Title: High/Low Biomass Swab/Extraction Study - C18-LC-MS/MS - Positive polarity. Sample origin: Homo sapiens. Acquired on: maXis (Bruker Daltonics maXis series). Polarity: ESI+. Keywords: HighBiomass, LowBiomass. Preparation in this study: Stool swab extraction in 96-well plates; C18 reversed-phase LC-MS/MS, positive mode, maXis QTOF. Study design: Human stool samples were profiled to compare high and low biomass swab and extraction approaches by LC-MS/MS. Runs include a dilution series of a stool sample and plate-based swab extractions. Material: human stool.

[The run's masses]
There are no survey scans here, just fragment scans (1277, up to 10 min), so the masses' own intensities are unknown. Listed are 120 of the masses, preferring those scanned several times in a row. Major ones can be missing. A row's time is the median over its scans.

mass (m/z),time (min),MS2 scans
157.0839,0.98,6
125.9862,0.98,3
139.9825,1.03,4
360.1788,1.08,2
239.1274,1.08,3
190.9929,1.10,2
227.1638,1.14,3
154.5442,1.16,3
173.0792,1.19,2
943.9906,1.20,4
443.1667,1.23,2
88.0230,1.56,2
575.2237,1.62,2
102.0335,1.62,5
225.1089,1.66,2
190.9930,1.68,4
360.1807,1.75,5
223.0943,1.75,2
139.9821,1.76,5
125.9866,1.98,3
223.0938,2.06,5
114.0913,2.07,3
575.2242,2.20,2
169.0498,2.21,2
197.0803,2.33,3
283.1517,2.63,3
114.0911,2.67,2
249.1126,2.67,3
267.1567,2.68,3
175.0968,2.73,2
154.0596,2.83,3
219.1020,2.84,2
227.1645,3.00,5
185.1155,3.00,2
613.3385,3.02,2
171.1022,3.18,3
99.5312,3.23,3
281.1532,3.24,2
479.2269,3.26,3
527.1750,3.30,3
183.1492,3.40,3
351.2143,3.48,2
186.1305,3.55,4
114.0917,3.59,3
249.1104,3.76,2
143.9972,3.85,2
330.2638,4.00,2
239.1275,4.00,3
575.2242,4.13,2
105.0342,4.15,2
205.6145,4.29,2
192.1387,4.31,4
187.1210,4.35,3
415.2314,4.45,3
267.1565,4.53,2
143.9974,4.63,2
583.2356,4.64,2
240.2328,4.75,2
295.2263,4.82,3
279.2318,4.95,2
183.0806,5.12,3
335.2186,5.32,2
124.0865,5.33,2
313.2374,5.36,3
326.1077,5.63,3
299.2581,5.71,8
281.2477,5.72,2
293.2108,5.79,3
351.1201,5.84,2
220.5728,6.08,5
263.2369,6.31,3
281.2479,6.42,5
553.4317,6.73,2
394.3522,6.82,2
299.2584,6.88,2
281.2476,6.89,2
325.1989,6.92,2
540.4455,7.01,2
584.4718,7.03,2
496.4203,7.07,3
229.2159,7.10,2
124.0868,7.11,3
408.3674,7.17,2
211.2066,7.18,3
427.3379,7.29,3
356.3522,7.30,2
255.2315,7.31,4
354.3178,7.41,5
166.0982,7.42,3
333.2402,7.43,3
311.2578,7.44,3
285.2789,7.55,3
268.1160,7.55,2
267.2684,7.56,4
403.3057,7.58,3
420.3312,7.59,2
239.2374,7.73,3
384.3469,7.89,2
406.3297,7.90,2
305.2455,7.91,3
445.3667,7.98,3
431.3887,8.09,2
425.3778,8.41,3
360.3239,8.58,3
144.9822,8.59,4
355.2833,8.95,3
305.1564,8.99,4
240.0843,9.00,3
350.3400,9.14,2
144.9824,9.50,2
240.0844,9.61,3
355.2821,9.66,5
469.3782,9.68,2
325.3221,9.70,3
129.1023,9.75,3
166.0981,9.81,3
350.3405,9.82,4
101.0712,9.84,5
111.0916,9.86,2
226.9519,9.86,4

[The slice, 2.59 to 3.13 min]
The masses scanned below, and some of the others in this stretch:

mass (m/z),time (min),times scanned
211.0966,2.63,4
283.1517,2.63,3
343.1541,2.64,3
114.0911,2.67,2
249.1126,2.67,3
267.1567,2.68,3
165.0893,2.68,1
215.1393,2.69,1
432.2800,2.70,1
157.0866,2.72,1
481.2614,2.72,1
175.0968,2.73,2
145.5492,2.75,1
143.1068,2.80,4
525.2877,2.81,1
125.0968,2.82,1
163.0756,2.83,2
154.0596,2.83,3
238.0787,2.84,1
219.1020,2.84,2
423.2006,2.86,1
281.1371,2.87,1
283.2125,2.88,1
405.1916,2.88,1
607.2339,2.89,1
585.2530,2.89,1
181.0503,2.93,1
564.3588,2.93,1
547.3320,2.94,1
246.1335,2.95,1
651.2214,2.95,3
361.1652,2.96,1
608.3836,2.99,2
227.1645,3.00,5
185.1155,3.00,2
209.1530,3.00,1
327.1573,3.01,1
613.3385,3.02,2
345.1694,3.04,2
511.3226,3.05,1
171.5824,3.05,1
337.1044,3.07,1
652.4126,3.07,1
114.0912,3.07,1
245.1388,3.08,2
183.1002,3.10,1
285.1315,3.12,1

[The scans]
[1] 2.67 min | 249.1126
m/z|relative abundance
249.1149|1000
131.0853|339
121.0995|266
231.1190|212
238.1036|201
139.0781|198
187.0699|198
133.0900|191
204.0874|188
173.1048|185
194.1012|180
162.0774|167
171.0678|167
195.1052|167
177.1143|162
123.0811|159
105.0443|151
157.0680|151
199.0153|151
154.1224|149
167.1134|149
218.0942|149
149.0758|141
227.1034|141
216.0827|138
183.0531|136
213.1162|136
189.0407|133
Best ion formula, uncertain: C14H17O4+. A better scan would help confirm this. Much of the strong signal is not assigned to this ion.

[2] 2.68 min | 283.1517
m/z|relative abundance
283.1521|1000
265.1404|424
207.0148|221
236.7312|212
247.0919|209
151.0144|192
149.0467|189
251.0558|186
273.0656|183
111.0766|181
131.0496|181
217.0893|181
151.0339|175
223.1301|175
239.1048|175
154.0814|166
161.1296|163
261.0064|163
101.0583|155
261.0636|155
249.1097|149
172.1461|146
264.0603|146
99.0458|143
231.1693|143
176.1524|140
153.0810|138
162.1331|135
Best ion formula, uncertain: C15H23O5+. Another ion of the same compound would help confirm this. Much of the strong signal is not assigned to this ion.

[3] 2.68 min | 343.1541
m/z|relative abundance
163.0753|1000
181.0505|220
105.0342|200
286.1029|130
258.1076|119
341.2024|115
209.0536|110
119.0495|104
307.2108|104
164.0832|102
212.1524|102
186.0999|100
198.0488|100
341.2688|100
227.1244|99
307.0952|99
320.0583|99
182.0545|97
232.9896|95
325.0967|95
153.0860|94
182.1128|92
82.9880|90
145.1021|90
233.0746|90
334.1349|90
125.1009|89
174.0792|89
Likely formula C20H22O5 ([M+H]+, ion C20H23O5+).
Candidates for C20H22O5 [M+H]+, with the chance of each: 43% Di(propylene glycol) dibenzoate, CC(COCC(C)OC(=O)c1ccccc1)OC(=O)c1ccccc1; 12% 3-(3-benzoyloxypropoxy)propyl benzoate, O=C(OCCCOCCCOC(=O)c1ccccc1)c1ccccc1; 7% 2-(2-benzoyloxypropoxy)propyl benzoate, CC(COC(=O)c1ccccc1)OCC(C)OC(=O)c1ccccc1; 38% none of these
Peak assignments: 181.0505 C9H9O4+; 163.0753 C10H11O2+; 145.1021 C11H13+; 119.0495 C8H7O+; 105.0342 C7H5O+

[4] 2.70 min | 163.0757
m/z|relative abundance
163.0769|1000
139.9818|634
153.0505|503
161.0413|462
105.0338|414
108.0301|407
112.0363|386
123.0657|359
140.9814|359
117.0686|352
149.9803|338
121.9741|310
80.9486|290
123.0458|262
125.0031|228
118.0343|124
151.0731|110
Best ion formula, uncertain: C10H11O2+. Much of the strong signal is not assigned to this ion.

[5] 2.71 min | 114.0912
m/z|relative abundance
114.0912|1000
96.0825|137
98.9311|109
The ion is C6H12NO+. A better scan would help confirm this.

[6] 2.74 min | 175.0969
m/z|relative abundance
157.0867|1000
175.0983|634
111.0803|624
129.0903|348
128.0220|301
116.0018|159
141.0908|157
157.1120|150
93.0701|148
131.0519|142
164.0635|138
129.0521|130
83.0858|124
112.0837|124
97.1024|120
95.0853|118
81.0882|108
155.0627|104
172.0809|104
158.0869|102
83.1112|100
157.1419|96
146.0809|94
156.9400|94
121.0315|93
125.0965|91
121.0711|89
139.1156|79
Likely formula C8H14O4 ([M+H]+, ion C8H15O4+).
Peak assignments: 175.0983 C8H15O4+ (precursor); 157.0867 C8H13O3+ loss of H2O; 129.0903 C7H13O2+ loss of CH2O2; 111.0803 C7H11O+ loss of CH2O2 + H2O; 97.1024 C7H13+ loss of CH2O4; 95.0853 C7H11+ loss of CH4O4; 93.0701 C7H9+; 83.0858 C6H11+ loss of C2H4O4

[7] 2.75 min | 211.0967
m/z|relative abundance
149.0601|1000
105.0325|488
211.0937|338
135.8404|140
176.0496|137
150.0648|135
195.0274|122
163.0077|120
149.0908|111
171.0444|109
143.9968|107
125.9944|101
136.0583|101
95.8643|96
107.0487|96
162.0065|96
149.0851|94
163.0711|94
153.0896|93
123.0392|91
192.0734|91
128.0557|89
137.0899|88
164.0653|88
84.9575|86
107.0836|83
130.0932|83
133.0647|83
Best ion formula, uncertain: C11H15O4+.
Peak assignments: 149.0601 C9H9O2+ loss of C2H6O2; 133.0647 C9H9O+ loss of C2H6O3; 107.0487 C7H7O+; 105.0325 C7H5O+

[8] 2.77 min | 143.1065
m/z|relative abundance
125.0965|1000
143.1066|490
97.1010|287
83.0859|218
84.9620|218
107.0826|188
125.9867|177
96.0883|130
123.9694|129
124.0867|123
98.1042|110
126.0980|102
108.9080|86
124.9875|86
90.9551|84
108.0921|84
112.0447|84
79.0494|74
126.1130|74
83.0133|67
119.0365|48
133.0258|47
Likely formula C8H14O2 ([M+H]+, ion C8H15O2+). A better scan would help confirm this.
Candidates for C8H14O2 [M+H]+, with the chance of each: 18% CCCC1CCCC(=O)O1; 8% gamma-Octanolactone, CCCCC1CCC(=O)O1; 5% 4-(2-methylpropyl)oxolan-2-one, CC(C)CC1COC(=O)C1; 69% none of these
Peak assignments: 143.1066 C8H15O2+ (precursor); 125.0965 C8H13O+ loss of H2O; 97.1010 C7H13+ loss of CH2O2; 83.0859 C6H11+ loss of C2H4O2

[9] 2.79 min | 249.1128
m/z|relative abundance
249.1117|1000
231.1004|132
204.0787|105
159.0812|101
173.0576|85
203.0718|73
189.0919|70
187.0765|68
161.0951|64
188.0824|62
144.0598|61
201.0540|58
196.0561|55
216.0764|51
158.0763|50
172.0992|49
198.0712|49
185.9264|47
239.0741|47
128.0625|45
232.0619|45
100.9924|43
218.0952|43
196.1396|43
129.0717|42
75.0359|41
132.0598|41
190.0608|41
The ion is C14H17O4+.
Peak assignments: 249.1117 C14H17O4+ (precursor); 231.1004 C14H15O3+ loss of H2O; 203.0718 C12H11O3+ loss of C2H6O; 201.0540 C12H9O3+; 189.0919 C12H13O2+ loss of C2H4O2; 187.0765 C12H11O2+ loss of C2H6O2; 161.0951 C11H13O+ loss of C3H4O3; 159.0812 C11H11O+ loss of C3H6O3

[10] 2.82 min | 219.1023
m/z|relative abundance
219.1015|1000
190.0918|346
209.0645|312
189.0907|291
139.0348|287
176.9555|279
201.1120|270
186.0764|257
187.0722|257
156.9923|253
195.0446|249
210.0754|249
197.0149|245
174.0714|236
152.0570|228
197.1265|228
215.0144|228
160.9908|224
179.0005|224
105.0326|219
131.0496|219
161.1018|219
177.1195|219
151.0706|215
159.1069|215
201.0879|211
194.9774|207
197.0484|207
The ion is C13H15O3+. A better scan would help confirm this. Much of the strong signal is not assigned to this ion.

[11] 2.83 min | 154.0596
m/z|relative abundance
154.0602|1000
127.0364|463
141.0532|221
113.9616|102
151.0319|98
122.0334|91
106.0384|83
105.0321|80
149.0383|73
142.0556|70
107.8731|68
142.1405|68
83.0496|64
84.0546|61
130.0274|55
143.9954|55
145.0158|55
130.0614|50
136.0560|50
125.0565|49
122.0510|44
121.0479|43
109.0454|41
Precursor loses CH4O to 122.0334. Fragments with one fitting formula: 84.0546 C3H6N3+.

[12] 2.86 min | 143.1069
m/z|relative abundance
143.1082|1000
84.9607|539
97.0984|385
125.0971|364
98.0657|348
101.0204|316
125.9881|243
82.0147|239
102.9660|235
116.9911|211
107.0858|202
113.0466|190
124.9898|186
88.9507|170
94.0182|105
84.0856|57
The ion is C8H15O2+. Much of the strong signal is not assigned to this ion.

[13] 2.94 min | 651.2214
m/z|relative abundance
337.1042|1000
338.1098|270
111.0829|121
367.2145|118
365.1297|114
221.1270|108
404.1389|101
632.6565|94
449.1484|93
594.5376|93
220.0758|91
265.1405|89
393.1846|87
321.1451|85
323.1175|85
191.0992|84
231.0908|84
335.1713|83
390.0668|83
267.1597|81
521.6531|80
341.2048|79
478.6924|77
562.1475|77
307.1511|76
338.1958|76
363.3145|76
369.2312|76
Best ion formula, uncertain: C36H36NaO10+. Another ion of the same compound would help confirm this.
Peak assignments: 449.1484 C22H25O10+; 321.1451 C19H22NaO3+; 267.1597 C15H23O4+; 265.1405 C13H22NaO4+

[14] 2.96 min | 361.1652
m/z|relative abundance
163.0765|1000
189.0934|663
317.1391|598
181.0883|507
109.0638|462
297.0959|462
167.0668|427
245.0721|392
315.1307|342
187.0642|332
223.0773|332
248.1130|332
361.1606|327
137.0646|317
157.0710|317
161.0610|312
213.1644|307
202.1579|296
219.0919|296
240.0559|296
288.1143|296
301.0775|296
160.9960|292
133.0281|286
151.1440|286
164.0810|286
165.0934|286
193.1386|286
The ion is C20H25O6+. A better scan would help confirm this. Much of the strong signal is not assigned to this ion.

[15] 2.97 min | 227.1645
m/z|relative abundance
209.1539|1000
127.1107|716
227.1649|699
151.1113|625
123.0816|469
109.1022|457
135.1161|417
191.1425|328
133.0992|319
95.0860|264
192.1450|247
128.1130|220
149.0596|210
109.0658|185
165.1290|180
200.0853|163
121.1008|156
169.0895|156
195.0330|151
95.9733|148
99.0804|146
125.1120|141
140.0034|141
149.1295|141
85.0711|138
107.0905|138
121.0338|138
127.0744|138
The ion is C13H23O3+.
Peak assignments: 227.1649 C13H23O3+ (precursor); 209.1539 C13H21O2+ loss of H2O; 191.1425 C13H19O+ loss of 2 H2O; 165.1290 C11H17O+ loss of C2H6O2; 151.1113 C10H15O+ loss of C3H8O2; 135.1161 C10H15+ loss of C3H8O3; 127.1107 C8H15O+; 127.0744 C7H11O2+; 123.0816 C8H11O+; 121.1008 C9H13+; 109.1022 C8H13+; 109.0658 C7H9O+; 99.0804 C6H11O+; 95.0860 C7H11+

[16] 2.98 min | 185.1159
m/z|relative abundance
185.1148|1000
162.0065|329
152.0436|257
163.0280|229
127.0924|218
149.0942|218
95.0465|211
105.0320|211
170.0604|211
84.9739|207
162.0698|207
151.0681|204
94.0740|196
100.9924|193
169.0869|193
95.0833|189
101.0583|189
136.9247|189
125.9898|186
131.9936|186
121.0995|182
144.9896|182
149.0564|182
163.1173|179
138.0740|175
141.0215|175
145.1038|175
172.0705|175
Precursor loses 2 H2O to 149.0942, CH2O2 + H2O to 121.0995.

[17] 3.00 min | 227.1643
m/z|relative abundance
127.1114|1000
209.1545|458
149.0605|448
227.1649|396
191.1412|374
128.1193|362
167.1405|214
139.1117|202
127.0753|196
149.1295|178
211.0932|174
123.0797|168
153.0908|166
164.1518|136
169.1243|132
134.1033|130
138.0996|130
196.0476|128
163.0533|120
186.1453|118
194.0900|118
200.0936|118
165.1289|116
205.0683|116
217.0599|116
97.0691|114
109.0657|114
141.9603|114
The ion is C13H23O3+.

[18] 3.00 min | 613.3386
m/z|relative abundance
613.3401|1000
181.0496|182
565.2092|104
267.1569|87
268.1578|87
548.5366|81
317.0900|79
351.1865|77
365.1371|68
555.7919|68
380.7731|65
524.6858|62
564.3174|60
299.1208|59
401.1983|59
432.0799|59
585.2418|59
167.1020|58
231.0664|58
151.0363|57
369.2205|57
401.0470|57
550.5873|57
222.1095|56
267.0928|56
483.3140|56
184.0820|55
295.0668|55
Best ion formula, uncertain: C26H54NaO14+. Another ion of the same compound would help confirm this.

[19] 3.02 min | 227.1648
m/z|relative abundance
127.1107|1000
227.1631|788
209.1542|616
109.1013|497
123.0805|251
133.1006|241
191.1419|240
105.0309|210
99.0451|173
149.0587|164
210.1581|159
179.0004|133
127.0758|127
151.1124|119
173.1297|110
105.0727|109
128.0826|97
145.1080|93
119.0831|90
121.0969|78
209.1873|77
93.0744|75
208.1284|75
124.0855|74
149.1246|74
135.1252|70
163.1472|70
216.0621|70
The ion is C13H23O3+.
Peak assignments: 227.1631 C13H23O3+ (precursor); 209.1542 C13H21O2+ loss of H2O; 191.1419 C13H19O+ loss of 2 H2O; 163.1472 C12H19+ loss of CH2O2 + H2O; 151.1124 C10H15O+ loss of C3H8O2; 133.1006 C10H13+; 127.1107 C8H15O+; 127.0758 C7H11O2+; 123.0805 C8H11O+; 109.1013 C8H13+; 99.0451 C5H7O2+

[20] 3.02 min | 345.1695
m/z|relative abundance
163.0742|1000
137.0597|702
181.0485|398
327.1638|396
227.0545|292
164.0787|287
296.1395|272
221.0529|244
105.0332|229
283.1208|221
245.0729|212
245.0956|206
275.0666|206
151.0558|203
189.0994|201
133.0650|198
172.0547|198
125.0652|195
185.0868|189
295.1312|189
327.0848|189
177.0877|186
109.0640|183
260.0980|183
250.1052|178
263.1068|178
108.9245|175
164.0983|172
Likely formula C20H24O5 ([M+H]+, ion C20H25O5+). Much of the strong signal is not assigned to this ion.

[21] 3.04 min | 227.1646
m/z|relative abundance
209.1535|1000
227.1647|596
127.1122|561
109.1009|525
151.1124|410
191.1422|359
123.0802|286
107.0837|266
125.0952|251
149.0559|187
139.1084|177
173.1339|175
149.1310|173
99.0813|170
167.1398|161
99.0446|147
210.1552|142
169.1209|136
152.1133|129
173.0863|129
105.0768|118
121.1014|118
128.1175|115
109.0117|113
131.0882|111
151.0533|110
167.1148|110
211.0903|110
The ion is C13H23O3+.
Peak assignments: 227.1647 C13H23O3+ (precursor); 209.1535 C13H21O2+ loss of H2O; 191.1422 C13H19O+ loss of 2 H2O; 173.1339 C13H17+ loss of 3 H2O; 169.1209 C10H17O2+ loss of C3H6O; 151.1124 C10H15O+ loss of C3H8O2; 127.1122 C8H15O+; 125.0952 C8H13O+; 123.0802 C8H11O+; 121.1014 C9H13+; 109.1009 C8H13+; 99.0813 C6H11O+; 99.0446 C5H7O2+

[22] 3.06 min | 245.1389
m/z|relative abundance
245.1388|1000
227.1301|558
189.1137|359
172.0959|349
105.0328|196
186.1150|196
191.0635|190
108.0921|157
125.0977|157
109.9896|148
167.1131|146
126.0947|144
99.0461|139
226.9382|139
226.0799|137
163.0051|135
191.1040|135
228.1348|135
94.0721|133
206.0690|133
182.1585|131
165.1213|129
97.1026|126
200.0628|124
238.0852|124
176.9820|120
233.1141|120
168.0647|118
The ion is C12H21O5+. A better scan would help confirm this. Much of the strong signal is not assigned to this ion.

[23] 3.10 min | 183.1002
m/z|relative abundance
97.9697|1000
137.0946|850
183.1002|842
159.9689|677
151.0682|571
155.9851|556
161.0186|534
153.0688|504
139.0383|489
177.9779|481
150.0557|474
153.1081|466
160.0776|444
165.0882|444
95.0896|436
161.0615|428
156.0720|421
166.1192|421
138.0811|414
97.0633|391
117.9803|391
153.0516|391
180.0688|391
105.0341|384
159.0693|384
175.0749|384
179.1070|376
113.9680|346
Best ion formula, uncertain: C10H15O3+. A better scan would help confirm this. Much of the strong signal is not assigned to this ion.

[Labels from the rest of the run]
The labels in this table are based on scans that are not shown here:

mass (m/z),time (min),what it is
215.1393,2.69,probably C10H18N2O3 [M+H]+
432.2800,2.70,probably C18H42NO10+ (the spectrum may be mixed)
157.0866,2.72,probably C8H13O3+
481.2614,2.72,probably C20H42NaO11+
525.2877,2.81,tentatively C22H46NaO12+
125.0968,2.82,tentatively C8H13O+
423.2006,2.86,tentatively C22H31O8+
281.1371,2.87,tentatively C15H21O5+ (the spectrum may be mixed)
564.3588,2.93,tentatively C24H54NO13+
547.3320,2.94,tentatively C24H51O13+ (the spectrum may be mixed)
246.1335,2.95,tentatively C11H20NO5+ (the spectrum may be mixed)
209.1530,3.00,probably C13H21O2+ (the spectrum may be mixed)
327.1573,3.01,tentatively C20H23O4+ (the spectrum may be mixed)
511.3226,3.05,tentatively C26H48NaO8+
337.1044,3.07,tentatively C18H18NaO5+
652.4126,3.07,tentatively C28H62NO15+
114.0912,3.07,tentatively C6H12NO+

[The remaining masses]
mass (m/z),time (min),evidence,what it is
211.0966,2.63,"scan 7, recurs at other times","tentatively C11H15O4+ (perhaps background, or a peak's tail)"
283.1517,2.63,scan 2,tentatively C15H23O5+ (the spectrum may be mixed)
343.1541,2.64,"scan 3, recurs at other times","probably C20H22O5 [M+H]+ (perhaps background, or a peak's tail)"
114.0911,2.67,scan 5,probably C6H12NO+
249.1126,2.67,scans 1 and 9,tentatively C14H17O4+ (the spectrum may be mixed)
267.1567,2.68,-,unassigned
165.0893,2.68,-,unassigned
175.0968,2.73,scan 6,probably C8H14O4 [M+H]+
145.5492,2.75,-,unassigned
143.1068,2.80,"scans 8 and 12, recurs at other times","probably C8H14O2 [M+H]+ (perhaps background, or a peak's tail)"
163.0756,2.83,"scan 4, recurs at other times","tentatively C10H11O2+ (the spectrum may be mixed) (perhaps background, or a peak's tail)"
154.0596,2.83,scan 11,unassigned
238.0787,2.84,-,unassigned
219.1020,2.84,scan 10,probably C13H15O3+ (the spectrum may be mixed)
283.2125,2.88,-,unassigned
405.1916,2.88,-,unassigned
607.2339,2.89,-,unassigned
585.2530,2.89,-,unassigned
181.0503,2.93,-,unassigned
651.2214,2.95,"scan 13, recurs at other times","tentatively C36H36NaO10+ (perhaps background, or a peak's tail)"
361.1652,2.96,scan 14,probably C20H25O6+ (the spectrum may be mixed)
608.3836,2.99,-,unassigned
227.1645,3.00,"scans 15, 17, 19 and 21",C13H23O3+
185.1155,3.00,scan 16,unassigned
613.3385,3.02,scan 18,tentatively C26H54NaO14+
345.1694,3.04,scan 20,probably C20H24O5 [M+H]+ (the spectrum may be mixed)
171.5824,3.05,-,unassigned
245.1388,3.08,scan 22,probably C12H21O5+ (the spectrum may be mixed)
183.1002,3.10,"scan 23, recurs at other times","tentatively C10H15O3+ (the spectrum may be mixed) (perhaps background, or a peak's tail)"
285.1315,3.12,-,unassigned